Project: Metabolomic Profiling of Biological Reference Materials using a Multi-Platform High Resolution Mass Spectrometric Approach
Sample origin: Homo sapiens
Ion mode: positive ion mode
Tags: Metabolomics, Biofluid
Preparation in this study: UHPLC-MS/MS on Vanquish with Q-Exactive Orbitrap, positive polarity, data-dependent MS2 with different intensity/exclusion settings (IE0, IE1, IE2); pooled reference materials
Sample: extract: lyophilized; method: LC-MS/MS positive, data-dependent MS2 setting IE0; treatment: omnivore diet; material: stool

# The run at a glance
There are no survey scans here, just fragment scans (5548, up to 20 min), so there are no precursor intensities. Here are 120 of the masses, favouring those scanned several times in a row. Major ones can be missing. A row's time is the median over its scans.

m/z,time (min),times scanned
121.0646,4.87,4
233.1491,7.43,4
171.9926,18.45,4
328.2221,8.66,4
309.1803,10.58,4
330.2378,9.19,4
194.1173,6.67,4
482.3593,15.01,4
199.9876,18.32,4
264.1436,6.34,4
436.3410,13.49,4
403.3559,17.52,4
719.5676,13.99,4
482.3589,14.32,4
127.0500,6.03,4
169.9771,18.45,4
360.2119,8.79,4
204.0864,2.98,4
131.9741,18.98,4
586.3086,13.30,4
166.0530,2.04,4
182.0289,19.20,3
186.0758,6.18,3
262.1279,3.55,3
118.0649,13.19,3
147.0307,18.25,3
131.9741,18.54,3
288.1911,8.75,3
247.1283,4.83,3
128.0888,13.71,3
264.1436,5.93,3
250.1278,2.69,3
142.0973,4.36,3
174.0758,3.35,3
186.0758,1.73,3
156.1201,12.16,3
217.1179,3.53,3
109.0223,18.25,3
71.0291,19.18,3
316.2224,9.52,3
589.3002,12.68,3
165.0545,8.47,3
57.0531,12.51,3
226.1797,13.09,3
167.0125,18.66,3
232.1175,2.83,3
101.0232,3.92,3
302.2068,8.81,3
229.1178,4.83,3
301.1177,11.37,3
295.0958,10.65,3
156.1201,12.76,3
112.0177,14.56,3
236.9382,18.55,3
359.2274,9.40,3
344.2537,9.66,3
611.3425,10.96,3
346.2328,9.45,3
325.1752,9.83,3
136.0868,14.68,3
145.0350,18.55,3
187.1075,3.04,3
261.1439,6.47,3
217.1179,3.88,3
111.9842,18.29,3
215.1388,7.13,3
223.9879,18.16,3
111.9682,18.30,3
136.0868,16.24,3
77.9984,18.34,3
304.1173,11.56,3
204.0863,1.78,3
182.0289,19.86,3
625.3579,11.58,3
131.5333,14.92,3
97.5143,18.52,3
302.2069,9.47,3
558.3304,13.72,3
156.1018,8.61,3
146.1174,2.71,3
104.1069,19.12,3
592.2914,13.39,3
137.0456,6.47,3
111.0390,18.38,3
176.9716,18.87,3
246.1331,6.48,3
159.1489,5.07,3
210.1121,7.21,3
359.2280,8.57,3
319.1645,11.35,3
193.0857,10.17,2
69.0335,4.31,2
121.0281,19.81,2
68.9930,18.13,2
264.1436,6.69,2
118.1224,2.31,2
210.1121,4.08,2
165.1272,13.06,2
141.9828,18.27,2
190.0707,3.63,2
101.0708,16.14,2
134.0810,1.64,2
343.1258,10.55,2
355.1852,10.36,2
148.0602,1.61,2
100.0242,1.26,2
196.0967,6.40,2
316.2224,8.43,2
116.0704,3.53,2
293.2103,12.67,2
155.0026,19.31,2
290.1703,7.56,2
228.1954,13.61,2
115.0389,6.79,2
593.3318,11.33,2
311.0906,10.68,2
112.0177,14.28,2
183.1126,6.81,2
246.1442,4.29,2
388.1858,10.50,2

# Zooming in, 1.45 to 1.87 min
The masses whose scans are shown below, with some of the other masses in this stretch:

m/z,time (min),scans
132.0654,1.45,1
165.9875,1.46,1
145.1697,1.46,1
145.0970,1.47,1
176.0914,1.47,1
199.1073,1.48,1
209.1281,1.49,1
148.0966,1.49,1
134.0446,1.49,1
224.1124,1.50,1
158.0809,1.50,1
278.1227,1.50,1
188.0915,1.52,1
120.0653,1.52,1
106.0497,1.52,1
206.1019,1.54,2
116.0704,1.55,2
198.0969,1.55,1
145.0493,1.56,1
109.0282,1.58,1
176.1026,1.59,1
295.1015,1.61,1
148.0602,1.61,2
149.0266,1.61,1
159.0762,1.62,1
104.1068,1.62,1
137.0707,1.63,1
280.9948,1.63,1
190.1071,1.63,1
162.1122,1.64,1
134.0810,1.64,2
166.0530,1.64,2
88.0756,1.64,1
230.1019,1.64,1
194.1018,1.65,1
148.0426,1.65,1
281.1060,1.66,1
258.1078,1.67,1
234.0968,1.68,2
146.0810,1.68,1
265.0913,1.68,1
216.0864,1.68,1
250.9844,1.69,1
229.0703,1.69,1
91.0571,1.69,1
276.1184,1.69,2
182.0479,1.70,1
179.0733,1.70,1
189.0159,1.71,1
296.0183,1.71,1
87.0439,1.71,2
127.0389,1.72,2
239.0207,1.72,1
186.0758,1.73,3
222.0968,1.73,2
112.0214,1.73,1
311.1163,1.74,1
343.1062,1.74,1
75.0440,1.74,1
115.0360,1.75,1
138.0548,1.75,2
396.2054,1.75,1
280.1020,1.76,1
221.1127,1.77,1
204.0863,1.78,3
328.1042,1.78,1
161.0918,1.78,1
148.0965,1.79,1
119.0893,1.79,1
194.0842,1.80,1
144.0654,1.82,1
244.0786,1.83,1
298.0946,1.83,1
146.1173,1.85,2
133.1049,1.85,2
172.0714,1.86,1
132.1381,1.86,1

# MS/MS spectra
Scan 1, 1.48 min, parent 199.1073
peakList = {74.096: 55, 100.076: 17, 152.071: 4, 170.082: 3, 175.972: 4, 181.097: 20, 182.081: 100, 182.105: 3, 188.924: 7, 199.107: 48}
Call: Composition C9H15N2O3+; not identified further.
Fragment ions:
  m/z 199.107 precursor
  m/z 182.081 C9H12NO3+ (loss of NH3)
  m/z 181.097 C9H13N2O2+ (loss of H2O)
  m/z 152.071 C8H10NO2+ (loss of CH5NO)
  m/z 100.076 C5H10NO+ (loss of C4H5NO2)
  m/z 74.096 C4H12N+

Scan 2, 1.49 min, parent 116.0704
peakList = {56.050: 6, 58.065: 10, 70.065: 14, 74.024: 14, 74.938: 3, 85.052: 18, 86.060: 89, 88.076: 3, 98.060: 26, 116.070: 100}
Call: Composition C5H10NO2+; not identified further.
Fragment ions:
  m/z 116.070 precursor
  m/z 98.060 C5H8NO+ (loss of H2O)
  m/z 86.060 C4H8NO+ (loss of CH2O)
  m/z 74.024 C2H4NO2+ (loss of C3H6)
  m/z 70.065 C4H8N+ (loss of CH2O2)
  m/z 58.065 C3H8N+ (loss of C2H2O2)
  m/z 56.050 C3H6N+ (loss of C2H4O2)

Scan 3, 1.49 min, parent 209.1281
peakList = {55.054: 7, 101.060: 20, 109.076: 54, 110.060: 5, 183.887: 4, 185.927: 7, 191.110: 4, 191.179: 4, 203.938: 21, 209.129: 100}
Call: Best ion formula, uncertain: C11H17N2O2+. This scan alone may not settle the call.
Fragment ions:
  m/z 209.129 precursor
  m/z 110.060 C6H8NO+ (loss of C5H9NO)
  m/z 109.076 C6H9N2+
  m/z 101.060 C5H9O2+
  m/z 55.054 C4H7+

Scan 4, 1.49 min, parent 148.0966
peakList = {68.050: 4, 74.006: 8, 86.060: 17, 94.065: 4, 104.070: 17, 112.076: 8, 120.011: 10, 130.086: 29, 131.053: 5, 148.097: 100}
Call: Composition C6H14NO3+; not identified further.
Fragment ions:
  m/z 148.097 precursor
  m/z 130.086 C6H12NO2+ (loss of H2O)
  m/z 112.076 C6H10NO+ (loss of 2 H2O)
  m/z 104.070 C4H10NO2+ (loss of C2H4O)
  m/z 94.065 C6H8N+ (loss of 3 H2O)
  m/z 86.060 C4H8NO+ (loss of C2H6O2)
  m/z 68.050 C4H6N+

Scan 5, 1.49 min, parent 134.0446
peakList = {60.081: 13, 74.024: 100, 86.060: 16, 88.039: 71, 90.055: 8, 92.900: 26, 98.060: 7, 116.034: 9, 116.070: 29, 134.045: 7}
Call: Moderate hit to Aspartic acid, C(=O)(O)C(N)CC(=O)O; C4H7NO4 as [M+H]+. The formula is firmer than the structure.
Fragment ions:
  m/z 134.045 precursor
  m/z 116.034 C4H6NO3+ (loss of H2O)
  m/z 88.039 C3H6NO2+ (loss of CH2O2)
  m/z 74.024 C2H4NO2+ (loss of C2H4O2)

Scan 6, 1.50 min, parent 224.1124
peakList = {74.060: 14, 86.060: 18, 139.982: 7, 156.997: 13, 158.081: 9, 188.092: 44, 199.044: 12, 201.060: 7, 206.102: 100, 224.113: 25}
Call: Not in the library, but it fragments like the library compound (O=CC(NCC(O)CO)C(O)C(O)C(O)CO) offset by -30.0106 = -CH2O. Formula C8H17NO6, [M+H]+. Treat the relationship as a lead only.
Fragment ions:
  m/z 224.113 precursor
  m/z 206.102 C8H16NO5+ (loss of H2O)
  m/z 188.092 C8H14NO4+ (loss of 2 H2O)
  m/z 158.081 C7H12NO3+
  m/z 86.060 C4H8NO+
  m/z 74.060 C3H8NO+

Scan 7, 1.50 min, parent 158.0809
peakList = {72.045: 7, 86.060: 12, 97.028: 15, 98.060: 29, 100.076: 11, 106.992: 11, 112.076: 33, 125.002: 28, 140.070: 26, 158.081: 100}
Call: Composition C7H12NO3+; not identified further. May be an in-source fragment.
Fragment ions:
  m/z 158.081 precursor
  m/z 140.070 C7H10NO2+ (loss of H2O)
  m/z 112.076 C6H10NO+ (loss of CH2O2)
  m/z 100.076 C5H10NO+ (loss of C2H2O2)
  m/z 98.060 C5H8NO+ (loss of C2H4O2)
  m/z 97.028 C5H5O2+ (loss of C2H7NO)
  m/z 86.060 C4H8NO+ (loss of C3H4O2)
  m/z 72.045 C3H6NO+ (loss of C4H6O2)

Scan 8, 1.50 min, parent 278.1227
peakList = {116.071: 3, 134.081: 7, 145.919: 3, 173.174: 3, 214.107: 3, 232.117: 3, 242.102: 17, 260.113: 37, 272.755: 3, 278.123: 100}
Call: Likely formula C11H19NO7 ([M+H]+, ion C11H20NO7+).
Fragment ions:
  m/z 278.123 precursor
  m/z 260.113 C11H18NO6+ (loss of H2O)
  m/z 242.102 C11H16NO5+ (loss of 2 H2O)
  m/z 232.117 C10H18NO5+ (loss of CH2O2)
  m/z 214.107 C10H16NO4+ (loss of CH2O2 + H2O)
  m/z 134.081 C5H12NO3+
  m/z 116.071 C5H10NO2+
Possible structures for C11H19NO7 [M+H]+ (probability):
  N-(1-Deoxy-1-fructosyl)proline, O=C(O)C1CCCN1CC1(O)OC(CO)C(O)C1O: 26%
  O=C(O)C1CCCN1CC1(O)OCC(O)C(O)C1O: 16%
  O=C(OCC1OC(O)C(O)C(O)C1O)C1CCCN1: 4%
  O=CC(O)C(O)C(O)C(O)CN1CCCC1C(=O)O (in silico): 4%
  something else: 50%

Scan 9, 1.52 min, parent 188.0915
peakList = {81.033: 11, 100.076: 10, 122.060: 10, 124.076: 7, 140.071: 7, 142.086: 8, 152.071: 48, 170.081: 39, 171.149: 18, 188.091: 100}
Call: Composition C8H14NO4+; not identified further. May be an in-source fragment.
Fragment ions:
  m/z 188.091 precursor
  m/z 170.081 C8H12NO3+ (loss of H2O)
  m/z 152.071 C8H10NO2+ (loss of 2 H2O)
  m/z 142.086 C7H12NO2+ (loss of CH2O2)
  m/z 140.071 C7H10NO2+ (loss of CH4O2)
  m/z 124.076 C7H10NO+ (loss of CH2O2 + H2O)
  m/z 122.060 C7H8NO+
  m/z 100.076 C5H10NO+ (loss of C3H4O3)
  m/z 81.033 C5H5O+

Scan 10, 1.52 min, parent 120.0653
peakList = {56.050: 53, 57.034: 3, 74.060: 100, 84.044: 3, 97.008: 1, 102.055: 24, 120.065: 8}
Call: Composition C4H10NO3+; not identified further.
Fragment ions:
  m/z 120.065 precursor
  m/z 102.055 C4H8NO2+ (loss of H2O)
  m/z 74.060 C3H8NO+ (loss of CH2O2)
  m/z 56.050 C3H6N+ (loss of CH2O2 + H2O)

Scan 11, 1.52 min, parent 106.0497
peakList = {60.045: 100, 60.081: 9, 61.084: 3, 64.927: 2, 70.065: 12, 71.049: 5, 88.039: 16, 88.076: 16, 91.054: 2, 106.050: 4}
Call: [M+H]+ of C3H7NO3, probably SERINE, NC(CO)C(=O)O. Class: Carboxylic acids and derivatives.
Fragment ions:
  m/z 106.050 precursor
  m/z 88.039 C3H6NO2+ (loss of H2O)
  m/z 60.045 C2H6NO+ (loss of CH2O2)
Possible structures for C3H7NO3 [M+H]+ (probability):
  SERINE, NC(CO)C(=O)O: 84%
  something else: 16%

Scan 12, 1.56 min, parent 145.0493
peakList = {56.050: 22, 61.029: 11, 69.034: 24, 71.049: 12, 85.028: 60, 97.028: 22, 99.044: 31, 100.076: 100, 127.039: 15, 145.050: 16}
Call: Best ion formula, uncertain: C6H9O4+.
Fragment ions:
  m/z 145.050 precursor
  m/z 127.039 C6H7O3+ (loss of H2O)
  m/z 99.044 C5H7O2+ (loss of CH2O2)
  m/z 97.028 C5H5O2+ (loss of CH4O2)
  m/z 85.028 C4H5O2+ (loss of C2H4O2)
  m/z 71.049 C4H7O+ (loss of C2H2O3)
  m/z 69.034 C4H5O+ (loss of C2H4O3)
  m/z 61.029 C2H5O2+ (loss of C4H4O2)

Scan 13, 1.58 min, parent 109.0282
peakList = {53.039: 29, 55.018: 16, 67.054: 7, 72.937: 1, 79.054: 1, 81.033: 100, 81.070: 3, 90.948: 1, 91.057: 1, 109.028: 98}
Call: Composition C6H5O2+; not identified further.
Fragment ions:
  m/z 109.028 precursor
  m/z 81.033 C5H5O+ (loss of CO)
  m/z 55.018 C3H3O+ (loss of C3H2O)
  m/z 53.039 C4H5+ (loss of C2O2)

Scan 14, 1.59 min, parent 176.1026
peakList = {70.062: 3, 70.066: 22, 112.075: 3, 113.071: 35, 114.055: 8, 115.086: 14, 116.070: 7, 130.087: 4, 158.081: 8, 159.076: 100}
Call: Level 2: Citrulline | C6H13N3O3 | [M+H]+ | NC(=O)NCCCC(N)C(=O)O.
Fragment ions:
  m/z 159.076 C6H11N2O3+ (loss of NH3)
  m/z 116.070 C5H10NO2+ (loss of CH4N2O)
  m/z 115.086 C5H11N2O+ (loss of CH3NO2)
  m/z 114.055 C5H8NO2+ (loss of CH6N2O)
  m/z 113.071 C5H9N2O+ (loss of CH5NO2)

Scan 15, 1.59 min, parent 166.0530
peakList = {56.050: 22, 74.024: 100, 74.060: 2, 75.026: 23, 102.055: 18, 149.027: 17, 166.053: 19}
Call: C5H11NO3S, seen as [M+H]+. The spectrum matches Methionine sulfoxide, C[S+]([O-])CCC(N)C(=O)O (MSI level 2).
Fragment ions:
  m/z 166.053 precursor
  m/z 149.027 C5H9O3S+ (loss of NH3)
  m/z 102.055 C4H8NO2+ (loss of CH4OS)
  m/z 74.060 C3H8NO+ (loss of C2H4O2S)
  m/z 74.024 C2H4NO2+ (loss of C3H8OS)
  m/z 56.050 C3H6N+

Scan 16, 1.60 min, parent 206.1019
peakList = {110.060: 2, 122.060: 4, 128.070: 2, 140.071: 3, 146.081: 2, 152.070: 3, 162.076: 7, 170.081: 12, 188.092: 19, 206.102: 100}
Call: Comes out with scan 6, and together they fit one molecule, C8H17NO6, as [M+H]+ there and [M+H-H2O]+ here. That would make the ion C8H16NO5+.
Fragment ions:
  m/z 206.102 precursor
  m/z 188.092 C8H14NO4+ (loss of H2O)
  m/z 170.081 C8H12NO3+ (loss of 2 H2O)
  m/z 162.076 C6H12NO4+ (loss of C2H4O)
  m/z 152.070 C8H10NO2+ (loss of 3 H2O)
  m/z 146.081 C6H12NO3+ (loss of C2H4O2)
  m/z 140.071 C7H10NO2+
  m/z 128.070 C6H10NO2+ (loss of C2H6O3)
  m/z 122.060 C7H8NO+
  m/z 110.060 C6H8NO+
Possible structures for C8H15NO5 [M+H]+ (probability):
  Casuarine, OCC1C(O)C(O)C2C(O)C(O)CN12: 27%
  uniflorine A, OC1CN2CC(O)C(O)C2C(O)C1O: 6%
  O=CC1C(O)C(O)C(O)CN1CCO: 4%
  something else: 63%

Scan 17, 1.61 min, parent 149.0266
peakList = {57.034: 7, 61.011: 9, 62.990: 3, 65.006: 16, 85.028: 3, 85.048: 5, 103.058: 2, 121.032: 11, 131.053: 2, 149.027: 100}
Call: Elutes with scan 15, and the two masses fit one molecule, C5H11NO3S, as [M+H]+ there and [M+H-NH3]+ here. The ion is then C5H9O3S+.
Fragment ions:
  m/z 149.027 precursor
  m/z 121.032 C4H9O2S+ (loss of CO)
  m/z 85.028 C4H5O2+ (loss of CH4OS)
  m/z 65.006 CH5OS+ (loss of C4H4O2)
  m/z 62.990 CH3OS+ (loss of C4H6O2)
  m/z 61.011 C2H5S+ (loss of C3H4O3)
  m/z 57.034 C3H5O+ (loss of C2H4O2S)

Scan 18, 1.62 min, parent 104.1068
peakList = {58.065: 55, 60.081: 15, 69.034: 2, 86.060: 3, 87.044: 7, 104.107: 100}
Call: Composition C5H14NO+; not identified further.
Fragment ions:
  m/z 104.107 precursor
  m/z 60.081 C3H10N+ (loss of C2H4O)
  m/z 58.065 C3H8N+ (loss of C2H6O)

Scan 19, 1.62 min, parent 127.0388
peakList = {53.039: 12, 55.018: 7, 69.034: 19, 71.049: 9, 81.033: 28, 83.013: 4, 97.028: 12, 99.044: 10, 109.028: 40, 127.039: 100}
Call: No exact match. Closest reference: Monomethyl glutaric acid, COC(=O)CCCC(=O)O ([M+H-H2O]+ 129.0546), shifted by -2.0157 (-H2). That gives C6H7O3+. Treat the relationship as a lead only.
Fragment ions:
  m/z 127.039 precursor
  m/z 109.028 C6H5O2+ (loss of H2O)
  m/z 99.044 C5H7O2+ (loss of CO)
  m/z 97.028 C5H5O2+ (loss of CH2O)
  m/z 83.013 C4H3O2+ (loss of C2H4O)
  m/z 81.033 C5H5O+ (loss of CH2O2)
  m/z 71.049 C4H7O+ (loss of C2O2)
  m/z 69.034 C4H5O+ (loss of C2H2O2)
  m/z 55.018 C3H3O+ (loss of C3H4O2)
  m/z 53.039 C4H5+ (loss of C2H2O3)

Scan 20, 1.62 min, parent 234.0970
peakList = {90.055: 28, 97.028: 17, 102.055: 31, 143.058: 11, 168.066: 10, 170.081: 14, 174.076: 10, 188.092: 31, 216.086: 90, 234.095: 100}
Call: Neutral losses: H2O to 216.086, CH2O2 to 188.092, CH2O2 + H2O to 170.081, C5H8O4 to 102.055. By mass alone: 174.076 C7H12NO4+, 170.081 C8H12NO3+, 168.066 C8H10NO3+, 102.055 C4H8NO2+, 97.028 C5H5O2+, 90.055 C3H8NO2+.

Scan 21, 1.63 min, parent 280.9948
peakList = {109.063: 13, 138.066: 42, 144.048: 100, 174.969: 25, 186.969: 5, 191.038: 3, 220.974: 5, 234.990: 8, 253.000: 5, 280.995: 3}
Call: Reads as inorganic or metal-containing ion. This scan alone may not settle the call.

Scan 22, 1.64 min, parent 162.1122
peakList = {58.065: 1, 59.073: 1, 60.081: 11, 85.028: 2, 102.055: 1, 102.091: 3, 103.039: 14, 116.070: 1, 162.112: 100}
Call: Composition C7H16NO3+; not identified further.
Fragment ions:
  m/z 162.112 precursor
  m/z 103.039 C4H7O3+ (loss of C3H9N)
  m/z 102.091 C5H12NO+ (loss of C2H4O2)
  m/z 102.055 C4H8NO2+ (loss of C3H8O)
  m/z 85.028 C4H5O2+
  m/z 60.081 C3H10N+
  m/z 58.065 C3H8N+

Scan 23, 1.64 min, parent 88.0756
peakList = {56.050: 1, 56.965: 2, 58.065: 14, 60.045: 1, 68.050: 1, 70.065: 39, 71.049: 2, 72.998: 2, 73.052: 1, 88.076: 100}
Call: Composition C4H10NO+; not identified further. This scan alone may not settle the call.
Fragment ions:
  m/z 88.076 precursor
  m/z 70.065 C4H8N+ (loss of H2O)
  m/z 58.065 C3H8N+ (loss of CH2O)

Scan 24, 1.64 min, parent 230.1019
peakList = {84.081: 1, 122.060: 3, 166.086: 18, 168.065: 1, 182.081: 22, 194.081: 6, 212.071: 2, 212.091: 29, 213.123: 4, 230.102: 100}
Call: Likely formula C10H15NO5 ([M+H]+, ion C10H16NO5+).
Fragment ions:
  m/z 230.102 precursor
  m/z 212.091 C10H14NO4+ (loss of H2O)
  m/z 194.081 C10H12NO3+ (loss of 2 H2O)
  m/z 182.081 C9H12NO3+ (loss of CH4O2)
  m/z 168.065 C8H10NO3+ (loss of C2H6O2)
  m/z 166.086 C9H12NO2+ (loss of CH2O2 + H2O)
  m/z 122.060 C7H8NO+
  m/z 84.081 C5H10N+
Possible structures for C10H15NO5 [M+H]+ (probability):
  CC1OC(=O)C2(CO)N(C)C(=O)C(C)C12O: 10%
  Cc1ncc(CO)c(C(O)C(O)CO)c1O: 9%
  something else: 81%

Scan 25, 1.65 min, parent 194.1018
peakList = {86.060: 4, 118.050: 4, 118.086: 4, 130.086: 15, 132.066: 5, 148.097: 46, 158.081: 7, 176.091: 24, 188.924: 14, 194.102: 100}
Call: Likely formula C7H15NO5 ([M+H]+, ion C7H16NO5+).
Fragment ions:
  m/z 194.102 precursor
  m/z 176.091 C7H14NO4+ (loss of H2O)
  m/z 158.081 C7H12NO3+ (loss of 2 H2O)
  m/z 148.097 C6H14NO3+ (loss of CH2O2)
  m/z 132.066 C5H10NO3+ (loss of C2H6O2)
  m/z 130.086 C6H12NO2+ (loss of CH2O2 + H2O)
  m/z 118.086 C5H12NO2+ (loss of C2H4O3)
  m/z 118.050 C4H8NO3+ (loss of C3H8O2)
  m/z 86.060 C4H8NO+

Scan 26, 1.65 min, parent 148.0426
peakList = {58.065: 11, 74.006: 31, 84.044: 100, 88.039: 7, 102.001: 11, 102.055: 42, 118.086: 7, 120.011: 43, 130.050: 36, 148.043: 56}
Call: Best ion formula, uncertain: C5H10NO2S+.
Fragment ions:
  m/z 148.043 precursor
  m/z 120.011 C3H6NO2S+ (loss of C2H4)
  m/z 102.055 C4H8NO2+ (loss of CH2S)
  m/z 102.001 C3H4NOS+ (loss of C2H6O)
  m/z 88.039 C3H6NO2+ (loss of C2H4S)
  m/z 84.044 C4H6NO+ (loss of CH4OS)
  m/z 74.006 C2H4NS+ (loss of C3H6O2)
  m/z 58.065 C3H8N+ (loss of C2H2O2S)

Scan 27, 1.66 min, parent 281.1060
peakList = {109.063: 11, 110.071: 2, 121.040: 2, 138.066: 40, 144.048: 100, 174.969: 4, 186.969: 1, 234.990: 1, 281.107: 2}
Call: Best formula C12H16N4O2S as [M+H]+; not identified further.
Fragment ions:
  m/z 281.107 precursor
  m/z 144.048 C6H10NOS+
  m/z 138.066 C6H8N3O+
  m/z 109.063 C5H7N3+•

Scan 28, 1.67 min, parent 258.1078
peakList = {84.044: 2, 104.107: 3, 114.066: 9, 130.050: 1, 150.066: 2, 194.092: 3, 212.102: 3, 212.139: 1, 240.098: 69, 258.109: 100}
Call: Best ion formula, uncertain: C10H16N3O5+.
Fragment ions:
  m/z 258.109 precursor
  m/z 240.098 C10H14N3O4+ (loss of H2O)
  m/z 212.102 C9H14N3O3+ (loss of CH2O2)
  m/z 194.092 C9H12N3O2+ (loss of CH2O2 + H2O)
  m/z 114.066 C4H8N3O+

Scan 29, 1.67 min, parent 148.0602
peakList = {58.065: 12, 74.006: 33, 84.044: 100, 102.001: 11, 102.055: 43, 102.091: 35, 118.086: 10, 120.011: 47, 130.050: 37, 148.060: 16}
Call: [M+H]+ of C5H9NO4, probably glutamic acid, NC(CCC(=O)O)C(=O)O.
Fragment ions:
  m/z 148.060 precursor
  m/z 130.050 C5H8NO3+ (loss of H2O)
  m/z 102.055 C4H8NO2+ (loss of CH2O2)
  m/z 84.044 C4H6NO+ (loss of CH2O2 + H2O)
  m/z 58.065 C3H8N+ (loss of C2H2O4)
Possible structures for C5H9NO4 [M+H]+ (probability):
  glutamic acid, NC(CCC(=O)O)C(=O)O: 79%
  something else: 21%

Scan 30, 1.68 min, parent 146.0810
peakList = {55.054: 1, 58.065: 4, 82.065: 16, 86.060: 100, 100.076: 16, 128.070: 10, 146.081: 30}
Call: Likely formula C6H11NO3 ([M+H]+, ion C6H12NO3+).
Fragment ions:
  m/z 146.081 precursor
  m/z 128.070 C6H10NO2+ (loss of H2O)
  m/z 100.076 C5H10NO+ (loss of CH2O2)
  m/z 86.060 C4H8NO+ (loss of C2H4O2)
  m/z 82.065 C5H8N+ (loss of CH2O2 + H2O)
  m/z 58.065 C3H8N+ (loss of C3H4O3)
Possible structures for C6H11NO3 [M+H]+ (probability):
  4-acetamidobutanoate, CC(=O)NCCCC(=O)O: 36%
  something else: 64%

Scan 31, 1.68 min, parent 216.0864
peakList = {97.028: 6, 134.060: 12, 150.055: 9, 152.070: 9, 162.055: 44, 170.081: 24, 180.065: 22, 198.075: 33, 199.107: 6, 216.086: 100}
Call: Composition C9H14NO5+; not identified further.
Fragment ions:
  m/z 216.086 precursor
  m/z 198.075 C9H12NO4+ (loss of H2O)
  m/z 180.065 C9H10NO3+ (loss of 2 H2O)
  m/z 170.081 C8H12NO3+ (loss of CH2O2)
  m/z 162.055 C9H8NO2+ (loss of 3 H2O)
  m/z 152.070 C8H10NO2+ (loss of CH2O2 + H2O)
  m/z 150.055 C8H8NO2+
  m/z 134.060 C8H8NO+
  m/z 97.028 C5H5O2+

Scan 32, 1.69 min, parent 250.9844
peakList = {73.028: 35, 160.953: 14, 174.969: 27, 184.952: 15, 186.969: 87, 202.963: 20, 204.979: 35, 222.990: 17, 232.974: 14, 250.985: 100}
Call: Reads as iron adduct ion (FeC6H11O7+).

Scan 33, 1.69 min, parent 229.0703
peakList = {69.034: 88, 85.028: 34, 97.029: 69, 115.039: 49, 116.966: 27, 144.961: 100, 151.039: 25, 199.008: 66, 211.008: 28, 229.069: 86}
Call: Best ion formula, uncertain: C10H13O6+.
Fragment ions:
  m/z 229.069 precursor
  m/z 151.039 C8H7O3+ (loss of C2H6O3)
  m/z 115.039 C5H7O3+
  m/z 97.029 C5H5O2+
  m/z 85.028 C4H5O2+
  m/z 69.034 C4H5O+

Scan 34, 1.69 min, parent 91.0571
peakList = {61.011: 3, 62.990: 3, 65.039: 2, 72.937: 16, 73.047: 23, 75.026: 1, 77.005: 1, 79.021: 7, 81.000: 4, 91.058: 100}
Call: Neutral losses: H2O to 73.047.

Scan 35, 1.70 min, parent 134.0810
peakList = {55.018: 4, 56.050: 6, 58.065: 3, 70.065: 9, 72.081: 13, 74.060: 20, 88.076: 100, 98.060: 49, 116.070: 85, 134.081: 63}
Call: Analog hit: a known compound | CCCNC(C(=O)O)C(C)O | [M+H]+ | delta -28.0313 | -C2H4. Ion C5H12NO3+, neutral C5H11NO3.
Fragment ions:
  m/z 134.081 precursor
  m/z 116.070 C5H10NO2+ (loss of H2O)
  m/z 98.060 C5H8NO+ (loss of 2 H2O)
  m/z 88.076 C4H10NO+ (loss of CH2O2)
  m/z 74.060 C3H8NO+ (loss of C2H4O2)
  m/z 72.081 C4H10N+ (loss of CH2O3)
  m/z 70.065 C4H8N+ (loss of CH2O2 + H2O)
  m/z 56.050 C3H6N+ (loss of C2H6O3)

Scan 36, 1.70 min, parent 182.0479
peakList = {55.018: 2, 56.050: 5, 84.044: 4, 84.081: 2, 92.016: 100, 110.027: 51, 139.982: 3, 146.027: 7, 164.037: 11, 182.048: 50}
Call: Likely formula C5H11NO4S ([M+H]+, ion C5H12NO4S+).
Fragment ions:
  m/z 182.048 precursor
  m/z 164.037 C5H10NO3S+ (loss of H2O)
  m/z 146.027 C5H8NO2S+ (loss of 2 H2O)
  m/z 110.027 C2H8NO2S+ (loss of C3H4O2)
  m/z 92.016 C2H6NOS+ (loss of C3H6O3)
  m/z 56.050 C3H6N+
Possible structures for C5H11NO4S [M+H]+ (probability):
  3-(2-aminoethylsulfonyl)propanoic acid, NCCS(=O)(=O)CCC(=O)O: 39%
  something else: 61%

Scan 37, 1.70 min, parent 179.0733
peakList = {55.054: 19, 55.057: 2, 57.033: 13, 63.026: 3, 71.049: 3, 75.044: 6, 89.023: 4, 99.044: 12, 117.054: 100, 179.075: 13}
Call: Level 2: C7H14O3S | [M+H]+ | C[S+](C)CCC(O)CC(=O)[O-].
Fragment ions:
  m/z 179.075 precursor
  m/z 117.054 C5H9O3+ (loss of C2H6S)
  m/z 99.044 C5H7O2+
  m/z 89.023 C3H5O3+ (loss of C4H10S)
  m/z 75.044 C3H7O2+
  m/z 71.049 C4H7O+
  m/z 63.026 C2H7S+
  m/z 57.033 C3H5O+
  m/z 55.054 C4H7+

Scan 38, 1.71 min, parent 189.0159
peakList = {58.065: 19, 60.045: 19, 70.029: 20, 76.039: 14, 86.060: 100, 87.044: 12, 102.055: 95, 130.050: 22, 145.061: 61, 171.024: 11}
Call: By mass alone: 70.029 C3H4NO+, 60.045 C2H6NO+.

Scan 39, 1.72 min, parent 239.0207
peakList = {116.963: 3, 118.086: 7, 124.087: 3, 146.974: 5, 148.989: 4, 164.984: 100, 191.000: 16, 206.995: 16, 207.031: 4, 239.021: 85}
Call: Reads as iron adduct ion (FeC6H15O6+).

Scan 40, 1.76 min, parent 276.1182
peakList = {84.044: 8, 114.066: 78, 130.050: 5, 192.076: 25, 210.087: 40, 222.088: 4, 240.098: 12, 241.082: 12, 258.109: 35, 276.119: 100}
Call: Composition C10H18N3O6+; not identified further.
Fragment ions:
  m/z 276.119 precursor
  m/z 258.109 C10H16N3O5+ (loss of H2O)
  m/z 241.082 C10H13N2O5+ (loss of H2O + NH3)
  m/z 240.098 C10H14N3O4+ (loss of 2 H2O)
  m/z 222.088 C10H12N3O3+ (loss of 3 H2O)
  m/z 210.087 C9H12N3O3+
  m/z 192.076 C9H10N3O2+
  m/z 130.050 C5H8NO3+
  m/z 114.066 C4H8N3O+
  m/z 84.044 C4H6NO+

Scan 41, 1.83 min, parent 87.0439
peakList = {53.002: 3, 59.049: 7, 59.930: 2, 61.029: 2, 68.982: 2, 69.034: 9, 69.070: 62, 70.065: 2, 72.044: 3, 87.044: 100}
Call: Composition C4H7O2+; not identified further. This scan alone may not settle the call.

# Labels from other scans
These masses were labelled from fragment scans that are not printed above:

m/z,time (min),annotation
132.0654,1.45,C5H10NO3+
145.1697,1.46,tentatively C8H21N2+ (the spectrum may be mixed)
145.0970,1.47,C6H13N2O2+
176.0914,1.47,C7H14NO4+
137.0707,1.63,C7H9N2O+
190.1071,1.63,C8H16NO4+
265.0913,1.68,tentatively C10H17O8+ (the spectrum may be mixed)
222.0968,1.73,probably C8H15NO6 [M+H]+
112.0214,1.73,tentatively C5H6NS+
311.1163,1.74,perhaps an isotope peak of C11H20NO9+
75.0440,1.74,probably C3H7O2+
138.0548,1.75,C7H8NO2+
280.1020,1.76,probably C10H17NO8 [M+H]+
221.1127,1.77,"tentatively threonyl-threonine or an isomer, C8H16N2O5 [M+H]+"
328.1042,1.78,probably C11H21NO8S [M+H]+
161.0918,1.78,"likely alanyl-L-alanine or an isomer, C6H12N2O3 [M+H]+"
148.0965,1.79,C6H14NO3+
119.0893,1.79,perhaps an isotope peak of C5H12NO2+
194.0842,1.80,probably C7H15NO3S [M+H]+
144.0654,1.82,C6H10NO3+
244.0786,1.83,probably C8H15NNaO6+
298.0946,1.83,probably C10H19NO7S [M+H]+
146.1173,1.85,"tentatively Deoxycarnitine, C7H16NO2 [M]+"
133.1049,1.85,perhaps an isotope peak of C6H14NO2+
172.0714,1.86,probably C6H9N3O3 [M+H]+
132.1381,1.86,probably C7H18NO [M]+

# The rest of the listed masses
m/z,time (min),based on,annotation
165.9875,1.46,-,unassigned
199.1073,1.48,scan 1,C9H15N2O3+
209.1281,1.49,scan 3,tentatively C11H17N2O2+
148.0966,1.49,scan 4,C6H14NO3+
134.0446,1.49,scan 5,"tentatively Aspartic acid or an isomer, C4H7NO4 [M+H]+"
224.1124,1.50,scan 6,probably C8H17NO6 [M+H]+
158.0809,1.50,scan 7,C7H12NO3+
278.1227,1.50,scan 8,probably C11H19NO7 [M+H]+
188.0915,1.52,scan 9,C8H14NO4+
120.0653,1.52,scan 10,C4H10NO3+
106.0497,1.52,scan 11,"likely SERINE, C3H7NO3 [M+H]+"
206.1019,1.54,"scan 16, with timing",probably [M+H-H2O]+ of the molecule that gives 224.1124 (C8H17NO6)
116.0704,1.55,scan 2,C5H10NO2+
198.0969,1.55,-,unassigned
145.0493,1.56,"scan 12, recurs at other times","tentatively C6H9O4+ (perhaps background, or a peak's tail)"
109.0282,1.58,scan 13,C6H5O2+
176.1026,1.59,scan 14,"putatively Citrulline, C6H13N3O3 [M+H]+"
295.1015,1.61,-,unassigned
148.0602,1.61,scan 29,"likely glutamic acid, C5H9NO4 [M+H]+"
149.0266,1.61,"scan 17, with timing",probably [M+H-NH3]+ of the molecule that gives 166.0530 (putatively Methionine sulfoxide)
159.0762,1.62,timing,probably [M+H-NH3]+ of the molecule that gives 176.1026 (putatively Citrulline)
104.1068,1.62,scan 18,C5H14NO+
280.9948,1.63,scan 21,probably an inorganic or metal-containing ion
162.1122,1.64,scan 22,C7H16NO3+
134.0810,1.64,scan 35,probably C5H11NO3 [M+H]+
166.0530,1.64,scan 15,"putatively Methionine sulfoxide, C5H11NO3S [M+H]+"
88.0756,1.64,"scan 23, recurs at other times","probably C4H10NO+ (perhaps background, or a peak's tail)"
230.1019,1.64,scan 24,probably C10H15NO5 [M+H]+
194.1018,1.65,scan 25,probably C7H15NO5 [M+H]+
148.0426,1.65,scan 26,tentatively C5H10NO2S+
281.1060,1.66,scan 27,probably C12H16N4O2S [M+H]+
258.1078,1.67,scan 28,tentatively C10H16N3O5+
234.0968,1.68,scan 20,unassigned
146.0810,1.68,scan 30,probably C6H11NO3 [M+H]+
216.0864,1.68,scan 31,C9H14NO5+
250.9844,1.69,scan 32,probably an iron adduct ion
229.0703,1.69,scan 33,tentatively C10H13O6+
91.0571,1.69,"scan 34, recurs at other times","unassigned (perhaps background, or a peak's tail)"
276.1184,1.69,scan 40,C10H18N3O6+
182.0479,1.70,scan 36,probably C5H11NO4S [M+H]+
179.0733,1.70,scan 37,"putatively C[S+](C)CCC(O)CC(=O)[O-], C7H14O3S [M+H]+"
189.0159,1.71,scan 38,unassigned
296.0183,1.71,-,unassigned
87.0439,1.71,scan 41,probably C4H7O2+
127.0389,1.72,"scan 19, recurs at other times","C6H7O3+ (perhaps background, or a peak's tail)"
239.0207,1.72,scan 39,probably an iron adduct ion
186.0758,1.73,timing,probably [M+H-2H2O]+ of the molecule that gives 222.0968 (C8H15NO6)
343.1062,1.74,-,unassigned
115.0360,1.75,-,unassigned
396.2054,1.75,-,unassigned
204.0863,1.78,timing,probably [M+H-H2O]+ of the molecule that gives 222.0968 (C8H15NO6)

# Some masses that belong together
- At 1.50 min, 2 masses probably come from one molecule, C8H17NO6: 224.1124 [M+H]+ and 206.1019 [M+H-H2O]+.
- At 1.59 min, 2 masses probably come from one molecule, putatively Citrulline (C6H13N3O3): 176.1026 [M+H]+ and 159.0762 [M+H-NH3]+.
- At 1.64 min, 2 masses probably come from one molecule, putatively Methionine sulfoxide (C5H11NO3S): 166.0530 [M+H]+ and 149.0266 [M+H-NH3]+.
- At 1.73 min, 3 masses probably come from one molecule, C8H15NO6: 222.0968 [M+H]+, 204.0863 [M+H-H2O]+ and 186.0758 [M+H-2H2O]+.